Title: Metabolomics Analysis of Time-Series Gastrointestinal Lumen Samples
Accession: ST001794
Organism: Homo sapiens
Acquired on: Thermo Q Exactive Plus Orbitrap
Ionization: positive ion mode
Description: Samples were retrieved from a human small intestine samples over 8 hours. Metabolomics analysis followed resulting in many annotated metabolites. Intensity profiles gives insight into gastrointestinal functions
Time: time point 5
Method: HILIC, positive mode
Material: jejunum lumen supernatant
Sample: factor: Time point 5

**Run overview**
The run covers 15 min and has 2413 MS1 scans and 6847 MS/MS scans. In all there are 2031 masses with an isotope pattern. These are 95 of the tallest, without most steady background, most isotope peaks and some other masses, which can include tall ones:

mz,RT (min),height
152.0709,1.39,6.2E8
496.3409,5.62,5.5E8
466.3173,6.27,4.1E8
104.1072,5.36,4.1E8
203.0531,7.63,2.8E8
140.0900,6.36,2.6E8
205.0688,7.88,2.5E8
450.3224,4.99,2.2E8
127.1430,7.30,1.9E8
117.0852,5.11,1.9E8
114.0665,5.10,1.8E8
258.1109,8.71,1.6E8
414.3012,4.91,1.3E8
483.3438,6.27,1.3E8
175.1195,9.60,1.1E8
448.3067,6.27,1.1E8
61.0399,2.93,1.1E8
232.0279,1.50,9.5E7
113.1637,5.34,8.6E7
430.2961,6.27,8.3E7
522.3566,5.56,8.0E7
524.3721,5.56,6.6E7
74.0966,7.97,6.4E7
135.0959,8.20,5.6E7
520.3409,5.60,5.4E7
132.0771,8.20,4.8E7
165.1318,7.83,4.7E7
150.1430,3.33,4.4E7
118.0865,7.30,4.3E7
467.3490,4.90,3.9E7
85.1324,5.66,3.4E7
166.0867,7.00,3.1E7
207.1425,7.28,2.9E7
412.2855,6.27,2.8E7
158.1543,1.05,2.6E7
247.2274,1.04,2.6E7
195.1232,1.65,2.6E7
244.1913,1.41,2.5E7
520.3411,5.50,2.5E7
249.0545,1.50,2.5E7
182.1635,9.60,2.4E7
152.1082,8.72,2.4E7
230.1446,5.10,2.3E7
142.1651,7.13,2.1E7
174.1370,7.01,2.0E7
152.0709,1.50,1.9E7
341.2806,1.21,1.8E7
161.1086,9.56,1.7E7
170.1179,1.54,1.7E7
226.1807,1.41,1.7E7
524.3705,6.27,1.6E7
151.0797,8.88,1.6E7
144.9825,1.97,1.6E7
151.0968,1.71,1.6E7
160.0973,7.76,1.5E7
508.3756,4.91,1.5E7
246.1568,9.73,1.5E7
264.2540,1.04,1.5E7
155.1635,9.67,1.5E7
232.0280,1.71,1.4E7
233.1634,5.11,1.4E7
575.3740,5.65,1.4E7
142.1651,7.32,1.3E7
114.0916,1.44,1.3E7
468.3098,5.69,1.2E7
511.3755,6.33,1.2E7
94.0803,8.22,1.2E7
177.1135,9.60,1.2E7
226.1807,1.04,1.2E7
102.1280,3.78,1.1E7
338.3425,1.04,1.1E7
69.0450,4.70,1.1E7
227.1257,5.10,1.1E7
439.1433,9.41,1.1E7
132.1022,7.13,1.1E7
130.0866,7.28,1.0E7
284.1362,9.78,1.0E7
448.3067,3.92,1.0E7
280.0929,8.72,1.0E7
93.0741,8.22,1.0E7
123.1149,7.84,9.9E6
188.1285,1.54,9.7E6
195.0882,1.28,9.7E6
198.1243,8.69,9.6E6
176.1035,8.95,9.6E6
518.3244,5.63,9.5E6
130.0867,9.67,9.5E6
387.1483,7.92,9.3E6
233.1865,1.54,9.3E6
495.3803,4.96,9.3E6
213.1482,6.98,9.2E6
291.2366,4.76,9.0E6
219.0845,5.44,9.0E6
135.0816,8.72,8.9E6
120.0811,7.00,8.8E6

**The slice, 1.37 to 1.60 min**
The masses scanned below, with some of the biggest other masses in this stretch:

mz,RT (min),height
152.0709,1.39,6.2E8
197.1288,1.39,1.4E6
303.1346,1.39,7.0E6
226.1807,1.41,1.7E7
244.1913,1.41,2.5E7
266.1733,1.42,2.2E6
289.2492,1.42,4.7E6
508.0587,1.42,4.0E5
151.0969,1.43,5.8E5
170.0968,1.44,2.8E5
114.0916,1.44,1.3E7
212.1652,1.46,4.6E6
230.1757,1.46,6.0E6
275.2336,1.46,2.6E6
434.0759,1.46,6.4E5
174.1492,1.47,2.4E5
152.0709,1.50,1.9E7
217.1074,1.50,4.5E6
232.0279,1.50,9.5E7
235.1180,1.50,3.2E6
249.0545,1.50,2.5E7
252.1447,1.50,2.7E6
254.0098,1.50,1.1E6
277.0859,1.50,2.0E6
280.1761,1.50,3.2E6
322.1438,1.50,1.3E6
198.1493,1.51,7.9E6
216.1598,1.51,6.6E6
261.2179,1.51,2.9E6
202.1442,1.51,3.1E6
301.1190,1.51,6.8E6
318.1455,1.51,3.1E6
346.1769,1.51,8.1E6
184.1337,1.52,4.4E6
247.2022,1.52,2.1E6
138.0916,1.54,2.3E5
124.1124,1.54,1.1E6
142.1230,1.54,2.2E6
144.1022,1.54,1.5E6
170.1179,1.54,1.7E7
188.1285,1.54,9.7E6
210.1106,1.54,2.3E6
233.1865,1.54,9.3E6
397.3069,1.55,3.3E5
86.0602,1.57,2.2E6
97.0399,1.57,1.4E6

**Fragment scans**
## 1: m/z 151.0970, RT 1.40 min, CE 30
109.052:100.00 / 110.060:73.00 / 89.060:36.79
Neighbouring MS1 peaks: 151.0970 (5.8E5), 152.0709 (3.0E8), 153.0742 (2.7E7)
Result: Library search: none. Formula: undetermined. By mass alone: 89.060 C4H9O2+.

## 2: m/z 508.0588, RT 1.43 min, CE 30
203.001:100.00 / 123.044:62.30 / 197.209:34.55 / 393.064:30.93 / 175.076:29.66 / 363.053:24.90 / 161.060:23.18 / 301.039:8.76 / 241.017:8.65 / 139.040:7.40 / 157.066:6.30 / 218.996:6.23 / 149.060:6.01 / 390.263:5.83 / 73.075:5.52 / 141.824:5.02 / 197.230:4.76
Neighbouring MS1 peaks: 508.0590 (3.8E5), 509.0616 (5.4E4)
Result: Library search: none. Formula: undetermined. By mass alone: 139.040 C7H7O3+, 123.044 C7H7O2+.

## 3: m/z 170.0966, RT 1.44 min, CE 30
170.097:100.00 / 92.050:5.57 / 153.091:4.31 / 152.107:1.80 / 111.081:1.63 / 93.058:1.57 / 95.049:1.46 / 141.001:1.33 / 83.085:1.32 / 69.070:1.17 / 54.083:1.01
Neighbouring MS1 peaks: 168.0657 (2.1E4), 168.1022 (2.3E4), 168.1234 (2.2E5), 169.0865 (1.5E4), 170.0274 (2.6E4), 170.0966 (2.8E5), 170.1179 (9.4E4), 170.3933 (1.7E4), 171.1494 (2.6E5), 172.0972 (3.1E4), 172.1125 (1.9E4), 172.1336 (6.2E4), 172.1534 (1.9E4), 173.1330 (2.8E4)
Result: Composition C12H12N+; not identified further. Possibly formed in the source.

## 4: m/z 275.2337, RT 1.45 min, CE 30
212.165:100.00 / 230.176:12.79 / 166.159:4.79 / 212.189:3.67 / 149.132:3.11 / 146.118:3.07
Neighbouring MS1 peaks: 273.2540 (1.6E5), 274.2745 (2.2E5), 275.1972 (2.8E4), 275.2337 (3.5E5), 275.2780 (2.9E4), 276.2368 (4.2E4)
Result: C14H31N2O3+; most likely C14H27NO3 as [M+NH4]+. No structure assigned.
Structure candidates for C14H27NO3 [M+NH4]+, most likely first: 12-(dimethylamino)-12-oxododecanoic acid, CN(C)C(=O)CCCCCCCCCCC(=O)O: 0.25 | 12-(ethylamino)-12-oxododecanoic acid, CCNC(=O)CCCCCCCCCCC(=O)O: 0.21 | N-Lauroylglycine, CCCCCCCCCCCC(=O)NCC(=O)O: 0.03 | other: 0.51
Assigned peaks: 230.176: C12H24NO3+ | 212.165: C12H22NO2+ | 166.159: C11H20N+

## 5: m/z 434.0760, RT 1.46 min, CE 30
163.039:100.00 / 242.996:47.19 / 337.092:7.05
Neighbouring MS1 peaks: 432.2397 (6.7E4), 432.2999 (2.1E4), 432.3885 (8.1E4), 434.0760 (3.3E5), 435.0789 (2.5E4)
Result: Composition C16H20NO11S+; not identified further. Class: Cinnamic acids and derivatives.
Assigned peaks: 337.092: C16H17O8+ | 242.996: C9H7O6S+ | 163.039: C9H7O3+

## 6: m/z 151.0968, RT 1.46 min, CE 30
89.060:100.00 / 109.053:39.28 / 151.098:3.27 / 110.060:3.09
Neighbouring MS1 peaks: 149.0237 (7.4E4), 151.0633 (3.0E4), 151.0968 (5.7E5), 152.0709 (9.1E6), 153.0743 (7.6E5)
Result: C6H15O4+; most likely C6H14O4 as [M+H]+. No structure assigned.
Structure candidates for C6H14O4 [M+H]+, most likely first: Triethylene glycol, OCCOCCOCCO: 0.42 | other: 0.58
Assigned peaks: 151.098: C6H15O4+ precursor | 89.060: C4H9O2+

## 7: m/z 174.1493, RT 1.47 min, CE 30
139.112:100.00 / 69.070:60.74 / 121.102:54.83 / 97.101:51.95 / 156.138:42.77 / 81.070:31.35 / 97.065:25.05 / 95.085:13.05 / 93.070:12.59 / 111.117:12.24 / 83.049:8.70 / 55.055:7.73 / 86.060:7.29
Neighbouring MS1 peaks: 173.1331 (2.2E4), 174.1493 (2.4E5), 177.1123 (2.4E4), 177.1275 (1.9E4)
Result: C9H20NO2+; most likely C9H19NO2 as [M+H]+. No structure assigned. Class: Fatty Acyls.
Assigned peaks: 156.138: C9H18NO+ | 139.112: C9H15O+ | 121.102: C9H13+ | 111.117: C8H15+ | 97.101: C7H13+ | 97.065: C6H9O+ | 95.085: C7H11+ | 93.070: C7H9+ | 86.060: C4H8NO+ | 83.049: C5H7O+ | 81.070: C6H9+ | 69.070: C5H9+ | 55.055: C4H7+

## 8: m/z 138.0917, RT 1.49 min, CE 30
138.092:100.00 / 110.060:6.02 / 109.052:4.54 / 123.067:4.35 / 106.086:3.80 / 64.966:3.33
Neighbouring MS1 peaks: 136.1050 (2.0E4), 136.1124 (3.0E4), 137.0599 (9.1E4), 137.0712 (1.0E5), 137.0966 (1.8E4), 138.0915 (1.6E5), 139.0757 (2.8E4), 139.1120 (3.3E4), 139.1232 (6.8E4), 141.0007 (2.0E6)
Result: C8H12NO+; most likely C8H11NO as [M+H]+. No structure assigned.

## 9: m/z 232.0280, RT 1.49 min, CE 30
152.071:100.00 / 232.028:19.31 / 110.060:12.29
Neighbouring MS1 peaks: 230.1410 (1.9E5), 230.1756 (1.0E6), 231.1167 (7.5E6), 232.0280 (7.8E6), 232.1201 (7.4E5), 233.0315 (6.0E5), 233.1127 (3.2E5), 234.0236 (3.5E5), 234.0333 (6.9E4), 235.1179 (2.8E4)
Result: Best structure, with high confidence: Paracetamol sulfate, CC(=O)Nc1ccc(OS(=O)(=O)O)cc1 (C8H9NO5S, [M+H]+).
Structure candidates for C8H9NO5S [M+H]+, most likely first: Paracetamol sulfate, CC(=O)Nc1ccc(OS(=O)(=O)O)cc1: 0.91 | other: 0.09
Assigned peaks: 232.028: C8H10NO5S+ precursor | 152.071: C8H10NO2+ (*Oc1ccc(NC(C)=O)cc1) | 110.060: C6H8NO+

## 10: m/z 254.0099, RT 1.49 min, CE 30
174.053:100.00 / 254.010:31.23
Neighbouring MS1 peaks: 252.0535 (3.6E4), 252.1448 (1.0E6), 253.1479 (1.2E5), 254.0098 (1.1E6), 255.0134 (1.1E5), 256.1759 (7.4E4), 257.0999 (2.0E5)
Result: Elutes with scan 9, and the two masses fit one molecule, C8H9NO5S, as [M+H]+ there and [M+Na]+ here. The ion is then C8H9NNaO5S+.
Structure candidates for C8H9NO5S [M+Na]+, most likely first: Paracetamol sulfate, CC(=O)Nc1ccc(OS(=O)(=O)O)cc1: 0.38 | other: 0.62
Assigned peaks: 254.010: C8H9NNaO5S+ precursor | 174.053: C8H9NNaO2+

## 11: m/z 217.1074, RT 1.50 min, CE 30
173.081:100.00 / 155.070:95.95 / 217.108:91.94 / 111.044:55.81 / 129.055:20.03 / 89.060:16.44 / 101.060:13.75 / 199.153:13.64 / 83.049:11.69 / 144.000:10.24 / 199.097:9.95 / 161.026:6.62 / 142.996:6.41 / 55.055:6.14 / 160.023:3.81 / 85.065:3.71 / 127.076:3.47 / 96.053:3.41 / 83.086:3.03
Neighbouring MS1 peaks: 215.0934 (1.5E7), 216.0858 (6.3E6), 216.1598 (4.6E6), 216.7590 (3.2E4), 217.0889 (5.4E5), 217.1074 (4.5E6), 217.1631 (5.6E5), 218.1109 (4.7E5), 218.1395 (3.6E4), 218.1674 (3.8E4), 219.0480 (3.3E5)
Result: Composition C10H17O5+; not identified further.
Assigned peaks: 217.108: C10H17O5+ precursor | 199.097: C10H15O4+ | 173.081: C8H13O4+ | 155.070: C8H11O3+ | 129.055: C6H9O3+ | 111.044: C6H7O2+ | 101.060: C5H9O2+ | 89.060: C4H9O2+ | 83.049: C5H7O+ | 55.055: C4H7+

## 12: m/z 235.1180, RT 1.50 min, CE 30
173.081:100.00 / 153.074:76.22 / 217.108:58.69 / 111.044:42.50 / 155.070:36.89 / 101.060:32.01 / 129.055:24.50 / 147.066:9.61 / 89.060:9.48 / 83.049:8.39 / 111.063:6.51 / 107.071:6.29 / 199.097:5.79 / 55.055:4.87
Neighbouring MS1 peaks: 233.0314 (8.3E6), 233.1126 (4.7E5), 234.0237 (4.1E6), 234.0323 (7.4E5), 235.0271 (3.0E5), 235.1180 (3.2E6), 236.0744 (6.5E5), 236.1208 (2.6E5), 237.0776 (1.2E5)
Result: C10H19O6+; most likely C10H18O6 as [M+H]+. No structure assigned.
Structure candidates for C10H18O6 [M+H]+, most likely first: bis(2-hydroxyethyl) hexanedioate, O=C(CCCCC(=O)OCCO)OCCO: 0.28 | 6-[2-(2-hydroxyethoxy)ethoxy]-6-oxohexanoic acid, O=C(O)CCCCC(=O)OCCOCCO: 0.13 | other: 0.59
Assigned peaks: 217.108: C10H17O5+ | 199.097: C10H15O4+ | 173.081: C8H13O4+ | 155.070: C8H11O3+ | 147.066: C6H11O4+ | 129.055: C6H9O3+ | 111.044: C6H7O2+ | 107.071: C4H11O3+ | 101.060: C5H9O2+ | 89.060: C4H9O2+ | 83.049: C5H7O+ | 55.055: C4H7+

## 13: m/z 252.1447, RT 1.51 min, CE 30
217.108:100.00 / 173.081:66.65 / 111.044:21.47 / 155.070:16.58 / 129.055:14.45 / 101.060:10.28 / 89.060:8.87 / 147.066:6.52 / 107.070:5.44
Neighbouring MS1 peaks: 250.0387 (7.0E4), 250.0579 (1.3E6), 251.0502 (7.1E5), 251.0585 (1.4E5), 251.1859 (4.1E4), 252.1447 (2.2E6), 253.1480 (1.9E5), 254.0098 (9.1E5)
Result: Appears at about the same time as scan 12, and the two masses fit one molecule, C10H18O6, as [M+H]+ there and [M+NH4]+ here. The ion is then C10H22NO6+.
Assigned peaks: 217.108: C10H17O5+ | 173.081: C8H13O4+ | 155.070: C8H11O3+ | 147.066: C6H11O4+ | 129.055: C6H9O3+ | 111.044: C6H7O2+ | 107.070: C4H11O3+ | 101.060: C5H9O2+ | 89.060: C4H9O2+

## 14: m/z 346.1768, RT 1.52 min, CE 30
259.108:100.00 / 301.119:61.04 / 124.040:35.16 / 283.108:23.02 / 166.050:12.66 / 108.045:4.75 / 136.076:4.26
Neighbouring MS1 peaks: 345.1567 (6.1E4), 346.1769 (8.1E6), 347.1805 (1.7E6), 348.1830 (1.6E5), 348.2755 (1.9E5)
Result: C18H24N3O4+; most likely C18H20N2O4 as [M+NH4]+. No structure assigned. Class: Benzene and substituted derivatives.
Assigned peaks: 301.119: C16H17N2O4+ | 283.108: C16H15N2O3+ | 259.108: C14H15N2O3+ | 166.050: C8H8NO3+ | 136.076: C8H10NO+ | 124.040: C6H6NO2+ | 108.045: C6H6NO+

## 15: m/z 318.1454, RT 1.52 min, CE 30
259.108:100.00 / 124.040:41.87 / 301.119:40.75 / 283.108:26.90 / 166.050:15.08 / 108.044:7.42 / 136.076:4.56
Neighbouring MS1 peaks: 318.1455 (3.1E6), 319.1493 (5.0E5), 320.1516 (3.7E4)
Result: C16H20N3O4+; most likely C16H16N2O4 as [M+NH4]+. No structure assigned. Class: Benzene and substituted derivatives.
Structure candidates for C16H16N2O4 [M+NH4]+, most likely first: N-[4-(5-acetamido-2-hydroxyphenoxy)phenyl]acetamide, CC(=O)Nc1ccc(Oc2cc(NC(C)=O)ccc2O)cc1: 0.26 | N-[4-(4-acetamido-2-hydroxyphenoxy)phenyl]acetamide, CC(=O)Nc1ccc(Oc2ccc(NC(C)=O)cc2O)cc1: 0.08 | CC(=O)Nc1ccc(Oc2ccc(NC(C)=O)c(O)c2)cc1 (in silico): 0.03 | other: 0.63
Assigned peaks: 301.119: C16H17N2O4+ | 283.108: C16H15N2O3+ | 259.108: C14H15N2O3+ | 166.050: C8H8NO3+ | 136.076: C8H10NO+ | 124.040: C6H6NO2+ | 108.044: C6H6NO+

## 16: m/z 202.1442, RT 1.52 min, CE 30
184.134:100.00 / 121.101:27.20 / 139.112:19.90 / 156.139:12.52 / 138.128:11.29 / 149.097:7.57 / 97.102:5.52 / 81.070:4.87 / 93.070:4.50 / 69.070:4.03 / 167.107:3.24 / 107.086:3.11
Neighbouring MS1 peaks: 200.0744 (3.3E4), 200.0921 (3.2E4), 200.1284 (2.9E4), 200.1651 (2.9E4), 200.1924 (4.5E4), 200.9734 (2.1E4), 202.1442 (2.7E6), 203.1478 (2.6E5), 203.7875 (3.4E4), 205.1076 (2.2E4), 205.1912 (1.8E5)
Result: Composition C10H20NO3+; not identified further.
Assigned peaks: 184.134: C10H18NO2+ | 156.139: C9H18NO+ | 149.097: C10H13O+ | 139.112: C9H15O+ | 138.128: C9H16N+ | 121.101: C9H13+ | 97.102: C7H13+ | 93.070: C7H9+ | 81.070: C6H9+ | 69.070: C5H9+

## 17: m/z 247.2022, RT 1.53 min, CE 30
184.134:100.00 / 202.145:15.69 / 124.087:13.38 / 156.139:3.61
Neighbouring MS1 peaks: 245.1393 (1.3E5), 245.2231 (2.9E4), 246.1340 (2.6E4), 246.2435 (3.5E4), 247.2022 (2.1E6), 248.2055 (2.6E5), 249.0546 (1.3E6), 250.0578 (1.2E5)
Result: Composition C12H27N2O3+; not identified further.
Assigned peaks: 202.145: C10H20NO3+ | 184.134: C10H18NO2+

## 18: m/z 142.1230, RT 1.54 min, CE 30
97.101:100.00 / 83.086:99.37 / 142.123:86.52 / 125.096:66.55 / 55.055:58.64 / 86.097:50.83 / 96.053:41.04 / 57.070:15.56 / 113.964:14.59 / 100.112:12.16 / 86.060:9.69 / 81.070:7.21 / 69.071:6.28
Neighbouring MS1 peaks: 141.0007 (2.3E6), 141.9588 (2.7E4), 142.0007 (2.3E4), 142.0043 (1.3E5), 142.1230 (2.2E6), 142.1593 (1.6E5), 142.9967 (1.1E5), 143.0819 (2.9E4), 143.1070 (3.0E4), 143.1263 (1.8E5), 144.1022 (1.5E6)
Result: Composition C8H16NO+; not identified further. Possibly formed in the source.
Assigned peaks: 142.123: C8H16NO+ precursor | 125.096: C8H13O+ | 100.112: C6H14N+ | 97.101: C7H13+ | 86.097: C5H12N+ | 86.060: C4H8NO+ | 83.086: C6H11+ | 81.070: C6H9+ | 69.071: C5H9+ | 57.070: C4H9+ | 55.055: C4H7+

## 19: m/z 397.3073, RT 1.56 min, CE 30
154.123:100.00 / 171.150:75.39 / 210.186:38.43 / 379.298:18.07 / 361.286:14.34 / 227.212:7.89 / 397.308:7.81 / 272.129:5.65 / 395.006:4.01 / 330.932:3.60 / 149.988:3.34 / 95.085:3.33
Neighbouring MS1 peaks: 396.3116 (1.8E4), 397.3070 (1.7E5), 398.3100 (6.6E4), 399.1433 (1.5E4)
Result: Composition C22H41N2O4+; not identified further.
Assigned peaks: 397.308: C22H41N2O4+ precursor | 361.286: C22H37N2O2+ | 227.212: C13H27N2O+ | 210.186: C13H24NO+ | 171.150: C9H19N2O+ | 154.123: C9H16NO+

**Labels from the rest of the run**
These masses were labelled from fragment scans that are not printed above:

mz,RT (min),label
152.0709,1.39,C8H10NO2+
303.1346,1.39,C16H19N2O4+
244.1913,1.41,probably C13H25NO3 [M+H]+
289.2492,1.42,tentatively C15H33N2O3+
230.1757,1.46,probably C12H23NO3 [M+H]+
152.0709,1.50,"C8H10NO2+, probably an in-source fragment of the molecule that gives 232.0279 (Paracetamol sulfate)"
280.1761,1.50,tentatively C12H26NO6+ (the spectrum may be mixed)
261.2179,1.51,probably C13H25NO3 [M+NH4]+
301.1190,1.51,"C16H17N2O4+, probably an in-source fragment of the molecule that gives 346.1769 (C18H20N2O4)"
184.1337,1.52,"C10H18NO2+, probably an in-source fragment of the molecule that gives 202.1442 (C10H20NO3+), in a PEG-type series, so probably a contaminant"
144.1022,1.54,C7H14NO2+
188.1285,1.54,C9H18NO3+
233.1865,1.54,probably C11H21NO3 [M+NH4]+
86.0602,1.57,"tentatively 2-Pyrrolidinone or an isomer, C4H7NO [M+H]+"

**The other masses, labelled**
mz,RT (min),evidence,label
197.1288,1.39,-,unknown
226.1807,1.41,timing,probably [M+H-H2O]+ of the molecule that gives 244.1913 (C13H25NO3)
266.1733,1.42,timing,probably [M+Na]+ of the molecule that gives 244.1913 (C13H25NO3)
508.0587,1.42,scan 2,unknown
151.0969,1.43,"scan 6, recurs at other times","probably C6H14O4 [M+H]+ (perhaps background, or a peak's tail)"
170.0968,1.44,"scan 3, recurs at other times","probably C12H12N+ (perhaps background, or a peak's tail)"
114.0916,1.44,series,"probably a PEG-type polymer or detergent, one of a series 44.026 Da apart in neutral mass"
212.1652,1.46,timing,probably an in-source fragment of the molecule that gives 275.2336 (C14H27NO3)
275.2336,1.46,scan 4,probably C14H27NO3 [M+NH4]+
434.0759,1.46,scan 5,C16H20NO11S+
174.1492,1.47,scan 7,probably C9H19NO2 [M+H]+
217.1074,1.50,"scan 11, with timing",probably [M+H-H2O]+ of the molecule that gives 235.1180 (C10H18O6)
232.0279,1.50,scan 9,"Paracetamol sulfate, C8H9NO5S [M+H]+"
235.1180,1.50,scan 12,probably C10H18O6 [M+H]+
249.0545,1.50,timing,probably [M+NH4]+ of the molecule that gives 232.0279 (Paracetamol sulfate)
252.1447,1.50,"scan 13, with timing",probably [M+NH4]+ of the molecule that gives 235.1180 (C10H18O6)
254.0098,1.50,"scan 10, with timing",probably [M+Na]+ of the molecule that gives 232.0279 (Paracetamol sulfate)
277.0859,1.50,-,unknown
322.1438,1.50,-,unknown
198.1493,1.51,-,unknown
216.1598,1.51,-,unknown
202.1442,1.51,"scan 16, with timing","C10H20NO3+, probably an in-source fragment of the molecule that gives 247.2022 (C12H27N2O3+)"
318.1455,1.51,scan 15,probably C16H16N2O4 [M+NH4]+
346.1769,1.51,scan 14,probably C18H20N2O4 [M+NH4]+
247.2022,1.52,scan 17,C12H27N2O3+
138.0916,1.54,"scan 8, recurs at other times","probably C8H11NO [M+H]+ (perhaps background, or a peak's tail)"
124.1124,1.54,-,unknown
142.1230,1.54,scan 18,C8H16NO+
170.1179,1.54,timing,probably [M+H-H2O]+ of the molecule that gives 188.1285 (C9H17NO3)
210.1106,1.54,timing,probably [M+Na]+ of the molecule that gives 188.1285 (C9H17NO3)
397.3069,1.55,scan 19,C22H41N2O4+
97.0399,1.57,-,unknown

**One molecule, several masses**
- At 1.41 min, 3 masses probably come from one molecule, C13H25NO3: 244.1913 [M+H]+, 266.1733 [M+Na]+ and 226.1807 [M+H-H2O]+.
- At 1.46 min, 2 masses probably come from one molecule, C14H27NO3: 275.2336 [M+NH4]+ and 212.1652 fragment.
- At 1.50 min, 4 masses probably come from one molecule, Paracetamol sulfate (C8H9NO5S): 232.0279 [M+H]+, 254.0098 [M+Na]+, 249.0545 [M+NH4]+ and 152.0709 fragment.
- At 1.50 min, 3 masses probably come from one molecule, C10H18O6: 235.1180 [M+H]+, 252.1447 [M+NH4]+ and 217.1074 [M+H-H2O]+.
- At 1.51 min, 2 masses probably come from one molecule, C18H20N2O4: 346.1769 [M+NH4]+ and 301.1190 fragment.
- At 1.54 min, 3 masses probably come from one molecule, C9H17NO3: 188.1285 [M+H]+, 210.1106 [M+Na]+ and 170.1179 [M+H-H2O]+.